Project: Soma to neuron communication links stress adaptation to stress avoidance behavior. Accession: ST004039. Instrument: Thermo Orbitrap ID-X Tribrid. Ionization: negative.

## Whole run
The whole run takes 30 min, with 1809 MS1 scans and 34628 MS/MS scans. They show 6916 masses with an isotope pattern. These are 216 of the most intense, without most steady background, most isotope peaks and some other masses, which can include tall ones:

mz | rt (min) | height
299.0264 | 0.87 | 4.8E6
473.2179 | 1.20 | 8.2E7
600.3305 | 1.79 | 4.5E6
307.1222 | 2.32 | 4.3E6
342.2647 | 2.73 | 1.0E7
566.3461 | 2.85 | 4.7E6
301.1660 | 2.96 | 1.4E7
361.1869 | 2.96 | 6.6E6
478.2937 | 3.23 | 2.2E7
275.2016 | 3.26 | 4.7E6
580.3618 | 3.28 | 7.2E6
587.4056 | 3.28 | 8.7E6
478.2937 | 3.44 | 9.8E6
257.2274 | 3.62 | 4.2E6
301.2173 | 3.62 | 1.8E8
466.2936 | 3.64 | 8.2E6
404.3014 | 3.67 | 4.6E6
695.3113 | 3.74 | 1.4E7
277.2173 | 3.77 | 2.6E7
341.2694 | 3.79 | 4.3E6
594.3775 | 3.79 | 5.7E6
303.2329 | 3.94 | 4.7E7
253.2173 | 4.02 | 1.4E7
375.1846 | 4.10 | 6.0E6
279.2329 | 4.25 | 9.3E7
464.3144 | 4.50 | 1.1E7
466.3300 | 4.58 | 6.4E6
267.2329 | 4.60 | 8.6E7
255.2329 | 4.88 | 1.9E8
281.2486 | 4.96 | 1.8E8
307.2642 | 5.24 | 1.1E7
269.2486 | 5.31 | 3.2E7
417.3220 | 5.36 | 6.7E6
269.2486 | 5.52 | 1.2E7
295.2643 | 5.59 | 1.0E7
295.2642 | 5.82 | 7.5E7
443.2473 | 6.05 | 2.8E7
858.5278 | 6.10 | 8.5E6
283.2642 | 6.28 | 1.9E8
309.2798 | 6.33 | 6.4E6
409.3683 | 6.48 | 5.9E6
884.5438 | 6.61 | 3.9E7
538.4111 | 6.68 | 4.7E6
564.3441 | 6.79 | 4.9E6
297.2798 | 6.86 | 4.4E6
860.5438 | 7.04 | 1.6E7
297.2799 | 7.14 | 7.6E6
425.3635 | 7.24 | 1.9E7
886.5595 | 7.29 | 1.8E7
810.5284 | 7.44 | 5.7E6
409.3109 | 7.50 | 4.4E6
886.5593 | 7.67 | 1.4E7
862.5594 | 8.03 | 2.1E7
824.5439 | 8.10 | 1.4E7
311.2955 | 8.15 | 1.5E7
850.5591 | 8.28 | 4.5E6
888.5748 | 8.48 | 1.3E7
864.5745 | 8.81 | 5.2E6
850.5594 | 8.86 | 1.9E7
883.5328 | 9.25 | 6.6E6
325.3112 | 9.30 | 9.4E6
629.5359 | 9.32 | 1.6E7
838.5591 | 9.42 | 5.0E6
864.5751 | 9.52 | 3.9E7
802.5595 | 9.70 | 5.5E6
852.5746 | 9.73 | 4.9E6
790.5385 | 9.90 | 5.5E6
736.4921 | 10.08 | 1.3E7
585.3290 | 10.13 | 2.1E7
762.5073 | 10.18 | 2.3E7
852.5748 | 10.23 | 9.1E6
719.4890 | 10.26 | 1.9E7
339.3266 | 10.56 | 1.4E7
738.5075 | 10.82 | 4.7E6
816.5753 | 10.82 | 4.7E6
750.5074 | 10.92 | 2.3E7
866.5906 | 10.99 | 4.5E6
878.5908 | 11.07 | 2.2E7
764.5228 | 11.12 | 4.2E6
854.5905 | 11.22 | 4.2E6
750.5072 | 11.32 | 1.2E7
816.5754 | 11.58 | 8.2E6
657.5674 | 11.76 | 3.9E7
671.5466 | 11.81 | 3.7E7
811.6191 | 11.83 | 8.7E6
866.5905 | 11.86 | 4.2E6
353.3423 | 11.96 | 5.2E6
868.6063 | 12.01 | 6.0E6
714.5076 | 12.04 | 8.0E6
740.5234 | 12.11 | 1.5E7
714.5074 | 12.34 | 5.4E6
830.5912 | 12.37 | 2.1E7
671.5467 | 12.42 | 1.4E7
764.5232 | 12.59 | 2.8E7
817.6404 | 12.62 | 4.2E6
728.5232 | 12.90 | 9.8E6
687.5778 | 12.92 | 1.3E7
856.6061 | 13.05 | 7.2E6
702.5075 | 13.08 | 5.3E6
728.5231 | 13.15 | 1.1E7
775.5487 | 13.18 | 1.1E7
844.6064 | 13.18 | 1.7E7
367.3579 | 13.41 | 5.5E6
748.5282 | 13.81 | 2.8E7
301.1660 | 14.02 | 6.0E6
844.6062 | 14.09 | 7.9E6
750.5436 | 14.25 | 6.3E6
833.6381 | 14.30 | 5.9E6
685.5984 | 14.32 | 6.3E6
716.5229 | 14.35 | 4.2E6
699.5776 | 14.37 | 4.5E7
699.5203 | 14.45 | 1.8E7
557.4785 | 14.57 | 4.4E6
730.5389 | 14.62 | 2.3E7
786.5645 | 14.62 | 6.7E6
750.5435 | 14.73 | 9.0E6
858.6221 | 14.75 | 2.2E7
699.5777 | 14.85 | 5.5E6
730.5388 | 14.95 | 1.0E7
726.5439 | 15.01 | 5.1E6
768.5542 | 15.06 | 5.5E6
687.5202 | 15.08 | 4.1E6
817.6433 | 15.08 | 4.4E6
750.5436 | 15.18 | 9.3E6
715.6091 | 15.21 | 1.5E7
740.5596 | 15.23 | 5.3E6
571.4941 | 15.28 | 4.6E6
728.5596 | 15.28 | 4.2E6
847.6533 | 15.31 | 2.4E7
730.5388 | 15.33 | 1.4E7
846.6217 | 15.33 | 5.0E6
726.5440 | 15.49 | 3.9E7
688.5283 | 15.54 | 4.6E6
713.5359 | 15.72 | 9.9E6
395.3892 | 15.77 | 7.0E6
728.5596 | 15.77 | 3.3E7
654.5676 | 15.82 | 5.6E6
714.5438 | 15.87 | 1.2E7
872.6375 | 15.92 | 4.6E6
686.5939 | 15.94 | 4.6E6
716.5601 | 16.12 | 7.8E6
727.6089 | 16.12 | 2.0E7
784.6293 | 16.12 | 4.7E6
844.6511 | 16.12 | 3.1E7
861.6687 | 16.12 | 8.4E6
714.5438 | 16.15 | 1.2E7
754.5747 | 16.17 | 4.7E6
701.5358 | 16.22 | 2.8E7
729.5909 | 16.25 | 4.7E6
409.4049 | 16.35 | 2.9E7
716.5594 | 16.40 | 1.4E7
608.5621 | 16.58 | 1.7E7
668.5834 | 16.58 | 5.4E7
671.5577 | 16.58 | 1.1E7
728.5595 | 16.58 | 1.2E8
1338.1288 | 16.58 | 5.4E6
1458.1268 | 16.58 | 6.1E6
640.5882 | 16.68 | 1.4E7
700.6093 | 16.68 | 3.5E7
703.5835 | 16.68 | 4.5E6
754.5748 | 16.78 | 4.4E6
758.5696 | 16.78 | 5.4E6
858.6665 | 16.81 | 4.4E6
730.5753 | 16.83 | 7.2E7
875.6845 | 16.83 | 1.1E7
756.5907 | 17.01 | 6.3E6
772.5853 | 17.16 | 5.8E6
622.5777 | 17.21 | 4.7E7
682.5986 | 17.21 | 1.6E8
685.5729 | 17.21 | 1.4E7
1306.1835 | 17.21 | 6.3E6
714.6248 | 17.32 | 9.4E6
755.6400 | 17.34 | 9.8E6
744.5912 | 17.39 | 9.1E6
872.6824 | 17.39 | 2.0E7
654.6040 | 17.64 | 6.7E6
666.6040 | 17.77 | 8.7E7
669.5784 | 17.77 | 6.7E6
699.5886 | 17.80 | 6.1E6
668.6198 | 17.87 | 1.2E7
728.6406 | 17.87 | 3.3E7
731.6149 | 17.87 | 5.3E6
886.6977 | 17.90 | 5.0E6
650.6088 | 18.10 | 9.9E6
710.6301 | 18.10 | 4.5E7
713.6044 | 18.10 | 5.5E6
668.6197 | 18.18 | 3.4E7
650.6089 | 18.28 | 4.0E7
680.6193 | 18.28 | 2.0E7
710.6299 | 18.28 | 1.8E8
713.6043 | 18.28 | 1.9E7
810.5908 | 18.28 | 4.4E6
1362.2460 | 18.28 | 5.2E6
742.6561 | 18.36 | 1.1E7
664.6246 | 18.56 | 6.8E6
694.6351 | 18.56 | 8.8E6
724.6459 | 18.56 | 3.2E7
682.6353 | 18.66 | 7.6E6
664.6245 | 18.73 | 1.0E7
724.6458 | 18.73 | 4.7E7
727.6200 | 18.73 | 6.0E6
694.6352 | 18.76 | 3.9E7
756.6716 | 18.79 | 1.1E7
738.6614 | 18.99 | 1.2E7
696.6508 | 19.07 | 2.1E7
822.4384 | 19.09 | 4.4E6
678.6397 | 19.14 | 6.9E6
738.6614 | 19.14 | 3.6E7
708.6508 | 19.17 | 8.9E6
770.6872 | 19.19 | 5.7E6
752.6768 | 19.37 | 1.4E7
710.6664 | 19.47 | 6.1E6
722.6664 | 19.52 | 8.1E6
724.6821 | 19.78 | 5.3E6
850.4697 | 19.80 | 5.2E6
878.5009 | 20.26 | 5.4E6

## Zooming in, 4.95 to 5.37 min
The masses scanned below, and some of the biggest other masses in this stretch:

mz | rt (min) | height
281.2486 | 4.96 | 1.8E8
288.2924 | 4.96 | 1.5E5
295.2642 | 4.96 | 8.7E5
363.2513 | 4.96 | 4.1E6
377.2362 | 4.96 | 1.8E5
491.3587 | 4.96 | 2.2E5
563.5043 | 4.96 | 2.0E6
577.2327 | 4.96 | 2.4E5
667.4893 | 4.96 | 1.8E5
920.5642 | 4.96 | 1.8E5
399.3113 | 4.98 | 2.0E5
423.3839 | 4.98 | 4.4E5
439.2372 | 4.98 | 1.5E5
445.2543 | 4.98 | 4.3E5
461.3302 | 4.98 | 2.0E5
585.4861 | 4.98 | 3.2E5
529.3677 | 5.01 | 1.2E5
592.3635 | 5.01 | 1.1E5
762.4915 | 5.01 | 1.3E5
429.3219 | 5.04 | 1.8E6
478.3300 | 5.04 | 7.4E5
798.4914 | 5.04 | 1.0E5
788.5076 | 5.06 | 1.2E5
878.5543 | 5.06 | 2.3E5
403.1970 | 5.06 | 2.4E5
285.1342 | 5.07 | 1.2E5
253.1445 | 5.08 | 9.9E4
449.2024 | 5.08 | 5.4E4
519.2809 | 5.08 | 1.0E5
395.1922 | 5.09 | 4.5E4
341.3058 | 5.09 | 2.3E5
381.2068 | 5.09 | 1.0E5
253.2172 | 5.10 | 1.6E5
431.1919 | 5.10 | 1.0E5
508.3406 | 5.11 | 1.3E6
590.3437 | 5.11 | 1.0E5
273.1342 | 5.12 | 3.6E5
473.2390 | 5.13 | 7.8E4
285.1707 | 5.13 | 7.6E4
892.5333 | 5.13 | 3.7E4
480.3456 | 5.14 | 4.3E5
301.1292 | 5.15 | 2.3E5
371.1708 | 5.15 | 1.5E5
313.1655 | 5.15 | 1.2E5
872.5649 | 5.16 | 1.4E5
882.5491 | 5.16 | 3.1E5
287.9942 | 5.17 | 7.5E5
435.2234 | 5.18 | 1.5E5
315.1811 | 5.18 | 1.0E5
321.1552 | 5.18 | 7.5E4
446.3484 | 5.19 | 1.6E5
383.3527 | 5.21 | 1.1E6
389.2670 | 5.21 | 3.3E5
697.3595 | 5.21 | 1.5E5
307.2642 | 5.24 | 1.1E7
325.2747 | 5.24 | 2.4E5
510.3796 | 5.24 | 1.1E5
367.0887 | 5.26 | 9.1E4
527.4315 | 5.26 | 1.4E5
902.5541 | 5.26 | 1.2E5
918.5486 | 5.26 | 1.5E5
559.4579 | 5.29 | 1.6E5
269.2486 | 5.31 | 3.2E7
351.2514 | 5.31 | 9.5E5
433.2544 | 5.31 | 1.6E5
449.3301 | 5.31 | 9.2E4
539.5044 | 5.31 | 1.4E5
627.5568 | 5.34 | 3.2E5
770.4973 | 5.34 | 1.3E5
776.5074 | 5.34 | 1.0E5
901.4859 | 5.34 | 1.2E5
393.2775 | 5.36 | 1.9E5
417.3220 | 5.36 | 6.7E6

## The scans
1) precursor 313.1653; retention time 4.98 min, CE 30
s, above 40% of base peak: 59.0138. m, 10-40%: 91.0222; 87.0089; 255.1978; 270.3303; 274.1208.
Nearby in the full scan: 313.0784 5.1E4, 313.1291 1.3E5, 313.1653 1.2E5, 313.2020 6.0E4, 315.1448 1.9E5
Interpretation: Tentative composition C16H25O6-. This scan alone may not settle the call. The spectrum may be mixed.
Annotated peaks:
59.0138 C2H3O2-
87.0089 C3H3O3-

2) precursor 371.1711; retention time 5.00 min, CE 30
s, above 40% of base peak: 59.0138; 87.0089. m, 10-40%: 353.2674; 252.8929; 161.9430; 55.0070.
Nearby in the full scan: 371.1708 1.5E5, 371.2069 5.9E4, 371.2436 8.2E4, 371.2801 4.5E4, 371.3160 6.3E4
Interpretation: Tentative composition C18H27O8-. The spectrum may be mixed.
Annotated peaks:
59.0138 C2H3O2-
87.0089 C3H3O3-

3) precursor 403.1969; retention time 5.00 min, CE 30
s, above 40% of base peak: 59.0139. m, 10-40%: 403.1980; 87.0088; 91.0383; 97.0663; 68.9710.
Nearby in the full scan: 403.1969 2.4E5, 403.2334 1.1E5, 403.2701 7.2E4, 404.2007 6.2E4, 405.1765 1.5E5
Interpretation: Tentative composition C19H31O9-.
Annotated peaks:
59.0139 C2H3O2-
87.0088 C3H3O3-
97.0663 C6H9O-
403.1980 precursor

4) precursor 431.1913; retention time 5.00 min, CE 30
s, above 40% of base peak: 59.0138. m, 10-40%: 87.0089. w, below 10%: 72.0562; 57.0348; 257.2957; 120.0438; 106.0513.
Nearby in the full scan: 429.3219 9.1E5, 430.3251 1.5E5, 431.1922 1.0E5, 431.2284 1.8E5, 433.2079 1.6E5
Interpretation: Tentative composition C20H31O10-. The spectrum may be mixed.
Annotated peaks:
57.0348 C3H5O-
59.0138 C2H3O2-
87.0089 C3H3O3-

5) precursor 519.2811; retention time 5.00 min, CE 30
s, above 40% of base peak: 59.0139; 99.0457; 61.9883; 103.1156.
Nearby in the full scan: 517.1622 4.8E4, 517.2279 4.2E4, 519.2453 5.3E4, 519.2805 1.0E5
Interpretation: Tentative composition C25H43O11-. This ion alone may not settle the call.
Annotated peaks:
59.0139 C2H3O2-
99.0457 C5H7O2-

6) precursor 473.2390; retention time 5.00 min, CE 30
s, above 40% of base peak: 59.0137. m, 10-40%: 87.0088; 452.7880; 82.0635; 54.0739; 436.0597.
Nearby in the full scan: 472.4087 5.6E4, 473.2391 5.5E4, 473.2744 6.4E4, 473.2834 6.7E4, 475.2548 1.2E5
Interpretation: Tentative composition C23H37O10-. This scan alone may not settle the call. The spectrum may be mixed.
Annotated peaks:
59.0137 C2H3O2-
87.0088 C3H3O3-

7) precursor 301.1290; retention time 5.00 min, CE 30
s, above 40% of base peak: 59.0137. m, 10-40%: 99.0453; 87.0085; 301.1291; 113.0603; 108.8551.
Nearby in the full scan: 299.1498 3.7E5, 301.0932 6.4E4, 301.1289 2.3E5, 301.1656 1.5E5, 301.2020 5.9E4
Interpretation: Tentative composition C14H21O7-. The spectrum may be mixed.
Annotated peaks:
59.0137 C2H3O2-
87.0085 C3H3O3-
99.0453 C5H7O2-
113.0603 C6H9O2-
301.1291 precursor

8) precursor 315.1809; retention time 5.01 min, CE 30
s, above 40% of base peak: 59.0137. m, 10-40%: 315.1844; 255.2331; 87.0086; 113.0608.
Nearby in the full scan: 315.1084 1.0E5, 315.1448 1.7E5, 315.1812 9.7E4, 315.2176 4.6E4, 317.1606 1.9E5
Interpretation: Tentative composition C16H27O6-. The spectrum may be mixed.
Annotated peaks:
59.0137 C2H3O2-
87.0086 C3H3O3-
113.0608 C6H9O2-
315.1844 precursor

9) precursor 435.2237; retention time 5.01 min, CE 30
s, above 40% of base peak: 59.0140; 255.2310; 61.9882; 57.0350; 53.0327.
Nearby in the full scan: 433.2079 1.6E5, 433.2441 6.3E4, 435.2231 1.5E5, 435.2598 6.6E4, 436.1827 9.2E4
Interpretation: Composition C20H35O10-; not identified further. This ion alone may not settle the call.

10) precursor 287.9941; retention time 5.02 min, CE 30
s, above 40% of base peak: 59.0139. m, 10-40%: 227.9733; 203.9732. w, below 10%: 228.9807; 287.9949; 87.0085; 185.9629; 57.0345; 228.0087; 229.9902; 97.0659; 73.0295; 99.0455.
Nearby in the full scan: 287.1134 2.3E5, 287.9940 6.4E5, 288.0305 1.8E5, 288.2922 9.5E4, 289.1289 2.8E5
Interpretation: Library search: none. Ranked ion formulas (unconfirmed): C8H8N3O5P2- 0.37. Mass differences fit C2H4O2 to 227.9733.

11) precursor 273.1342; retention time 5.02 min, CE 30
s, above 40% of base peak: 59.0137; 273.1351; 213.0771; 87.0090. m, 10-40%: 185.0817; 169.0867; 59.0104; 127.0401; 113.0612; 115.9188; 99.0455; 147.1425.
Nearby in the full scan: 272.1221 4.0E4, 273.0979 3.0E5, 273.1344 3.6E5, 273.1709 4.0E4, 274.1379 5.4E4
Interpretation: Tentative composition C13H21O6-. The spectrum may be mixed.
Annotated peaks:
59.0137 C2H3O2-
87.0090 C3H3O3-
99.0455 C5H7O2-
113.0612 C6H9O2-
127.0401 C6H7O3-
169.0867 C9H13O3-
185.0817 C9H13O4-
213.0771 C10H13O5-
273.1351 precursor
Chance of each structure for C13H22O6 [M-H]-:
CC(C)OC(O)C1OC2(CCCCC2)OC1C(=O)O, p=16%
CCCOC(O)C1OC2(CCCCC2)OC1C(=O)O, p=5%
2,2-dibutyl-1,3-dioxolane-4,5-dicarboxylic acid, CCCCC1(CCCC)OC(C(=O)O)C(C(=O)O)O1, p=3%
other, p=76%

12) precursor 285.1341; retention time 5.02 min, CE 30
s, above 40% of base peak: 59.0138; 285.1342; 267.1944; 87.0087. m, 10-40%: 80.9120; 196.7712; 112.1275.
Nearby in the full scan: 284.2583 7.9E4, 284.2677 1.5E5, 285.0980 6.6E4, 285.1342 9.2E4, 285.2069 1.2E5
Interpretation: Composition C14H21O6-; not identified further. This scan alone may not settle the call. The spectrum may be mixed.

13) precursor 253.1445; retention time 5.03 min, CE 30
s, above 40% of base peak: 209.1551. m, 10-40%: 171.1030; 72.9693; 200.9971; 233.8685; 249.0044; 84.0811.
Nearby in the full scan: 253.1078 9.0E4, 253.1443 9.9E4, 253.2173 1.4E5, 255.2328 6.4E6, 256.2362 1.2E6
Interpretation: C14H21O4-; most likely C14H22O4 as [M-H]-. No structure assigned.
Annotated peaks:
171.1030 C9H15O3-
209.1551 C13H21O2-
Chance of each structure for C14H22O4 [M-H]-:
C=C1C(=O)OC(CCCCCCCC)C1C(=O)O, p=29%
4-methyl-2-octyl-5-oxo-2H-furan-3-carboxylic acid, CCCCCCCCC1OC(=O)C(C)=C1C(=O)O, p=4%
other, p=67%

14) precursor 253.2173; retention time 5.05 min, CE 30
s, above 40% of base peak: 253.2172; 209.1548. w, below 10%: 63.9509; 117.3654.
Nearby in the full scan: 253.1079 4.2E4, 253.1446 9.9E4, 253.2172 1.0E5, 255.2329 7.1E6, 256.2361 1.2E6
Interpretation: Composition C16H29O2-; not identified further. This scan alone may not settle the call. The spectrum may be mixed.
Annotated peaks:
209.1548 C13H21O2-
253.2172 precursor

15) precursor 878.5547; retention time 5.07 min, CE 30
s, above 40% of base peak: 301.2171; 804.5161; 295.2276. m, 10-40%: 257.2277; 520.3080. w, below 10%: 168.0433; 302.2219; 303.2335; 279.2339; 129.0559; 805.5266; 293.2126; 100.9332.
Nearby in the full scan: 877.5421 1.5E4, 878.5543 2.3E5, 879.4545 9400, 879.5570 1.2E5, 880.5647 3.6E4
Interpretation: C48H81NO11P-; most likely C46H78NO9P as [M+CH3COO]-. No structure assigned.
Annotated peaks:
129.0559 C6H9O3-
168.0433 C4H11NO4P-
257.2277 C19H29-
279.2339 C18H31O2-
293.2126 C18H29O3-
295.2276 C18H31O3-
301.2171 C20H29O2-
303.2335 C20H31O2-

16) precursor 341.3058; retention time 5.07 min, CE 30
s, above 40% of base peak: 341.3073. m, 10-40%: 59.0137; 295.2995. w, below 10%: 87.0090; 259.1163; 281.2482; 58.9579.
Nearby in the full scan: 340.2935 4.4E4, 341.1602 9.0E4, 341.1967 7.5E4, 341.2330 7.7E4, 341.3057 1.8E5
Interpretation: Composition C21H41O3-; not identified further.
Annotated peaks:
59.0137 C2H3O2-
87.0090 C3H3O3-
281.2482 C18H33O2-
341.3073 precursor

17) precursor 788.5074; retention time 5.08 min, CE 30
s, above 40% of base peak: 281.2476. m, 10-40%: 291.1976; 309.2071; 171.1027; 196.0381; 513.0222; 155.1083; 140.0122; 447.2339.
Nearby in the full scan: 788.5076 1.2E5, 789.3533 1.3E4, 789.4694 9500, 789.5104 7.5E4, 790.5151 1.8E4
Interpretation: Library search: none. No formula scored well.

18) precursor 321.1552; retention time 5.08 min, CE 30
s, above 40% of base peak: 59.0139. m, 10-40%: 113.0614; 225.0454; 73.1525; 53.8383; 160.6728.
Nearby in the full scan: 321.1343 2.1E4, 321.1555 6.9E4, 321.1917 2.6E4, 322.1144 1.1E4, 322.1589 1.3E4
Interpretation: Composition C14H25O8-; not identified further.
Annotated peaks:
59.0139 C2H3O2-
113.0614 C6H9O2-

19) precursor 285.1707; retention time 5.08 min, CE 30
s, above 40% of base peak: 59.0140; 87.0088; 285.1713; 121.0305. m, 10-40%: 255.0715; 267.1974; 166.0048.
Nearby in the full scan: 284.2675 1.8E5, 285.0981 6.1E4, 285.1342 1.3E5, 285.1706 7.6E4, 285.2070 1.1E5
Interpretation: Tentative composition C15H25O5-. This scan alone may not settle the call. The spectrum may be mixed.
Annotated peaks:
59.0140 C2H3O2-
87.0088 C3H3O3-
121.0305 C7H5O2-
285.1713 precursor

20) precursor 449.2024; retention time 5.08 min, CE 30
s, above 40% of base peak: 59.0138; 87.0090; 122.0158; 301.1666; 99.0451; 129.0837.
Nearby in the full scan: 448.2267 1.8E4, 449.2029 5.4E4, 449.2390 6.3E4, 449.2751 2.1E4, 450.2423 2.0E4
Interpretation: Tentative composition C20H33O11-. This scan alone may not settle the call. The spectrum may be mixed.
Annotated peaks:
59.0138 C2H3O2-
87.0090 C3H3O3-
99.0451 C5H7O2-
301.1666 C15H25O6-

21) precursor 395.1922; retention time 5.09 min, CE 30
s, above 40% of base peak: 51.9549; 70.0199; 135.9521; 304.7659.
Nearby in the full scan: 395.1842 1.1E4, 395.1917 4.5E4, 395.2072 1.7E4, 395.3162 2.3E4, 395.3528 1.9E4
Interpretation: Tentative composition C17H31O10-. This ion alone may not settle the call. Much of the strong signal is not assigned to this ion. The spectrum may be mixed.

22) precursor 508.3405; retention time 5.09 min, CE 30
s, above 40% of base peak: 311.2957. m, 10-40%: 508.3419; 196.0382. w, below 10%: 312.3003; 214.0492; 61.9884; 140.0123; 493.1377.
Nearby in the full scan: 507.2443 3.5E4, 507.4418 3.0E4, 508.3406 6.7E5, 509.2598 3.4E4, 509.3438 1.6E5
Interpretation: [M-H]- of LPE 20:0, C25H52NO7P (rule-based lipid annotation). The spectrum gives chain length, not branching or attachment site.
Annotated peaks:
196.0382 C5H11NO5P-
311.2957 C20H39O2-
508.3419 precursor

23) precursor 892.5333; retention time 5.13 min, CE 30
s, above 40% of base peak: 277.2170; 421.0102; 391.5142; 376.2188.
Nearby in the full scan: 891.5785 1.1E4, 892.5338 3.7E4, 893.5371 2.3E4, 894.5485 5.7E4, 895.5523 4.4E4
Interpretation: Tentative composition C48H79NO12P-.
Annotated peaks:
277.2170 C18H29O2-
376.2188 C29H28-•

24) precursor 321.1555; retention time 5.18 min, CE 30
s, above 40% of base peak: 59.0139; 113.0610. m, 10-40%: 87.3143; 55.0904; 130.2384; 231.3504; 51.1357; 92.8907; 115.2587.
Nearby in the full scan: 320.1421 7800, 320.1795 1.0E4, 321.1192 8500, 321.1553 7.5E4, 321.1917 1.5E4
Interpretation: Composition C14H25O8-; not identified further. Much of the strong signal is not assigned to this ion.

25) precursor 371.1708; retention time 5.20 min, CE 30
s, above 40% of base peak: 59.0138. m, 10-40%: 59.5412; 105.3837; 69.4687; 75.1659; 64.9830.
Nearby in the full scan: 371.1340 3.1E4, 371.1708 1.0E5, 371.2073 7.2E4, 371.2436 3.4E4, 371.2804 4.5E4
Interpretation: Composition C18H27O8-; not identified further. This scan alone may not settle the call. Much of the strong signal is not assigned to this ion. The spectrum may be mixed.

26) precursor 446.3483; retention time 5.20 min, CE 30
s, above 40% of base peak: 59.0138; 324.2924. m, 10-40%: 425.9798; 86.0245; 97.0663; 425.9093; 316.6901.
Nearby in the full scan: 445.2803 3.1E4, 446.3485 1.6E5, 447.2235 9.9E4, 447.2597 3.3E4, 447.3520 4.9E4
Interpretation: Tentative composition C24H48NO6-.
Annotated peaks:
59.0138 C2H3O2-
86.0245 C3H4NO2-
97.0663 C6H9O-
Chance of each structure for C24H49NO6 [M-H]-:
2,3,4,5,6-pentahydroxy-N-octadecylhexanamide, CCCCCCCCCCCCCCCCCCNC(=O)C(O)C(O)C(O)C(O)CO, p=10%
other, p=90%

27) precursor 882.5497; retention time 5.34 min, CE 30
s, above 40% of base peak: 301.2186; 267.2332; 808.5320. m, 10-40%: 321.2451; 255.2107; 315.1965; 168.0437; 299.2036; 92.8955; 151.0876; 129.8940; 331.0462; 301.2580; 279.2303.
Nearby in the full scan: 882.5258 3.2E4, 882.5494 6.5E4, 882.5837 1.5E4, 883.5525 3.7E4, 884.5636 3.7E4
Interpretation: Tentative composition C47H81NO12P-.
Annotated peaks:
168.0437 C4H11NO4P-
267.2332 C17H31O2-
315.1965 C20H27O3-
331.0462 C16H11O8-

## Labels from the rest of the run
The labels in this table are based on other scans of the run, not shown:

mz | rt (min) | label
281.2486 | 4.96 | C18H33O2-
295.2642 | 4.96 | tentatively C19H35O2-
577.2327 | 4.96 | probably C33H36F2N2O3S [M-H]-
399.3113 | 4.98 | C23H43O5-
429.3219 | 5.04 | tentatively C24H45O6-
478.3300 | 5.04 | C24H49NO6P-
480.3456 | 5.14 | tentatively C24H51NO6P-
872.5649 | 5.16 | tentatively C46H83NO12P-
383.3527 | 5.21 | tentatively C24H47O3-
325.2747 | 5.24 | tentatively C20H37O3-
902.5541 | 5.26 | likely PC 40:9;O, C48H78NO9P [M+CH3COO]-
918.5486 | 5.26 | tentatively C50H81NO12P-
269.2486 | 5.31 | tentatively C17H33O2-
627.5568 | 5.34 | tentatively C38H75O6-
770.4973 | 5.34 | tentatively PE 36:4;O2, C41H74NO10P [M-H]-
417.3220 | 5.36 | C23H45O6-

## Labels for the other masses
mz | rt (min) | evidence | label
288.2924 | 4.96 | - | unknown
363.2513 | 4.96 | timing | probably [M-H+CH3COONa]- of the molecule that gives 281.2486 (C18H34O2)
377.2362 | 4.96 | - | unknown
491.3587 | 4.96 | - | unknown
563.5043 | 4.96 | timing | probably [2M-H]- of the molecule that gives 281.2486 (C18H34O2)
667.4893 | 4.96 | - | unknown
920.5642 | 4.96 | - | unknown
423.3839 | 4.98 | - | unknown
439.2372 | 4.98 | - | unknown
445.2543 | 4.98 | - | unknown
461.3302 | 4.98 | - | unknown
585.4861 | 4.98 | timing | probably [2M+Na-2H]- of the molecule that gives 281.2486 (C18H34O2)
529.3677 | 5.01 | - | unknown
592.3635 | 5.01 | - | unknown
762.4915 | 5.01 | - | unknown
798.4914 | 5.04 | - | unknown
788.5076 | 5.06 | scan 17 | unknown
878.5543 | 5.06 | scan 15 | probably C46H78NO9P [M+CH3COO]-
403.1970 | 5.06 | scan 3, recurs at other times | tentatively C19H31O9- (perhaps background, or a peak's tail)
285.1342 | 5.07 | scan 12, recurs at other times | probably C14H21O6- (the spectrum may be mixed) (perhaps background, or a peak's tail)
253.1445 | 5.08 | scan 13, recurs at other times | probably C14H22O4 [M-H]- (perhaps background, or a peak's tail)
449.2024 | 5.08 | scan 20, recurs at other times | tentatively C20H33O11- (the spectrum may be mixed) (perhaps background, or a peak's tail)
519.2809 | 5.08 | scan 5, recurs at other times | tentatively C25H43O11- (perhaps background, or a peak's tail)
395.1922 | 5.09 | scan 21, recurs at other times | tentatively C17H31O10- (the spectrum may be mixed) (perhaps background, or a peak's tail)
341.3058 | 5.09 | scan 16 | C21H41O3-
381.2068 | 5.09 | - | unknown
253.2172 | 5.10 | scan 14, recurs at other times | probably C16H29O2- (the spectrum may be mixed) (perhaps background, or a peak's tail)
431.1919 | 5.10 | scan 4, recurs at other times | tentatively C20H31O10- (the spectrum may be mixed) (perhaps background, or a peak's tail)
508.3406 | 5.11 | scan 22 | LPE 20:0, C25H52NO7P [M-H]-
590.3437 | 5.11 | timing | probably [M-H+CH3COONa]- of the molecule that gives 508.3406 (LPE 20:0)
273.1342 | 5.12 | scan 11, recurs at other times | tentatively C13H21O6- (the spectrum may be mixed) (perhaps background, or a peak's tail)
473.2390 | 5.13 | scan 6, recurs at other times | tentatively C23H37O10- (the spectrum may be mixed) (perhaps background, or a peak's tail)
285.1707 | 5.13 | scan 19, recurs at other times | tentatively C15H25O5- (the spectrum may be mixed) (perhaps background, or a peak's tail)
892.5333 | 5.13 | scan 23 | tentatively C48H79NO12P-
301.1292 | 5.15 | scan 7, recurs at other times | tentatively C14H21O7- (the spectrum may be mixed) (perhaps background, or a peak's tail)
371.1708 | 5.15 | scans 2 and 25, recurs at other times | tentatively C18H27O8- (the spectrum may be mixed) (perhaps background, or a peak's tail)
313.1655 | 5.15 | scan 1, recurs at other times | tentatively C16H25O6- (the spectrum may be mixed) (perhaps background, or a peak's tail)
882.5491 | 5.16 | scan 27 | tentatively C47H81NO12P-
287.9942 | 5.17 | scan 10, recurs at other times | unknown (perhaps background, or a peak's tail)
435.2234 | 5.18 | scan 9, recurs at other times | probably C20H35O10- (perhaps background, or a peak's tail)
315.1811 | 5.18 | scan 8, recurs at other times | tentatively C16H27O6- (the spectrum may be mixed) (perhaps background, or a peak's tail)
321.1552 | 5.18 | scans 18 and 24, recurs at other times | C14H25O8- (perhaps background, or a peak's tail)
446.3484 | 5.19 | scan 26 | tentatively C24H48NO6-
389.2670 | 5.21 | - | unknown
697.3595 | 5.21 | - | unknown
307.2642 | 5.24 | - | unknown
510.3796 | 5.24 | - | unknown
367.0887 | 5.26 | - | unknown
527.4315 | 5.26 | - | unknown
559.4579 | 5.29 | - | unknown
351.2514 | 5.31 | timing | probably [M-H+CH3COONa]- of the molecule that gives 269.2486 (tentatively C17H34O2)
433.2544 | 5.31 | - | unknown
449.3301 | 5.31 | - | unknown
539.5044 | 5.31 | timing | probably [2M-H]- of the molecule that gives 269.2486 (tentatively C17H34O2)
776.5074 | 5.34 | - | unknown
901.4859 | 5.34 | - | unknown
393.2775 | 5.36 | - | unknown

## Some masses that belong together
- At 4.96 min, 4 masses probably come from one molecule, C18H34O2: 281.2486 [M-H]-, 363.2513 [M-H+CH3COONa]-, 563.5043 [2M-H]- and 585.4861 [2M+Na-2H]-.
- At 5.11 min, 2 masses probably come from one molecule, LPE 20:0 (C25H52NO7P): 508.3406 [M-H]- and 590.3437 [M-H+CH3COONa]-.
- At 5.31 min, 3 masses probably come from one molecule, C17H34O2: 269.2486 [M-H]-, 351.2514 [M-H+CH3COONa]- and 539.5044 [2M-H]-.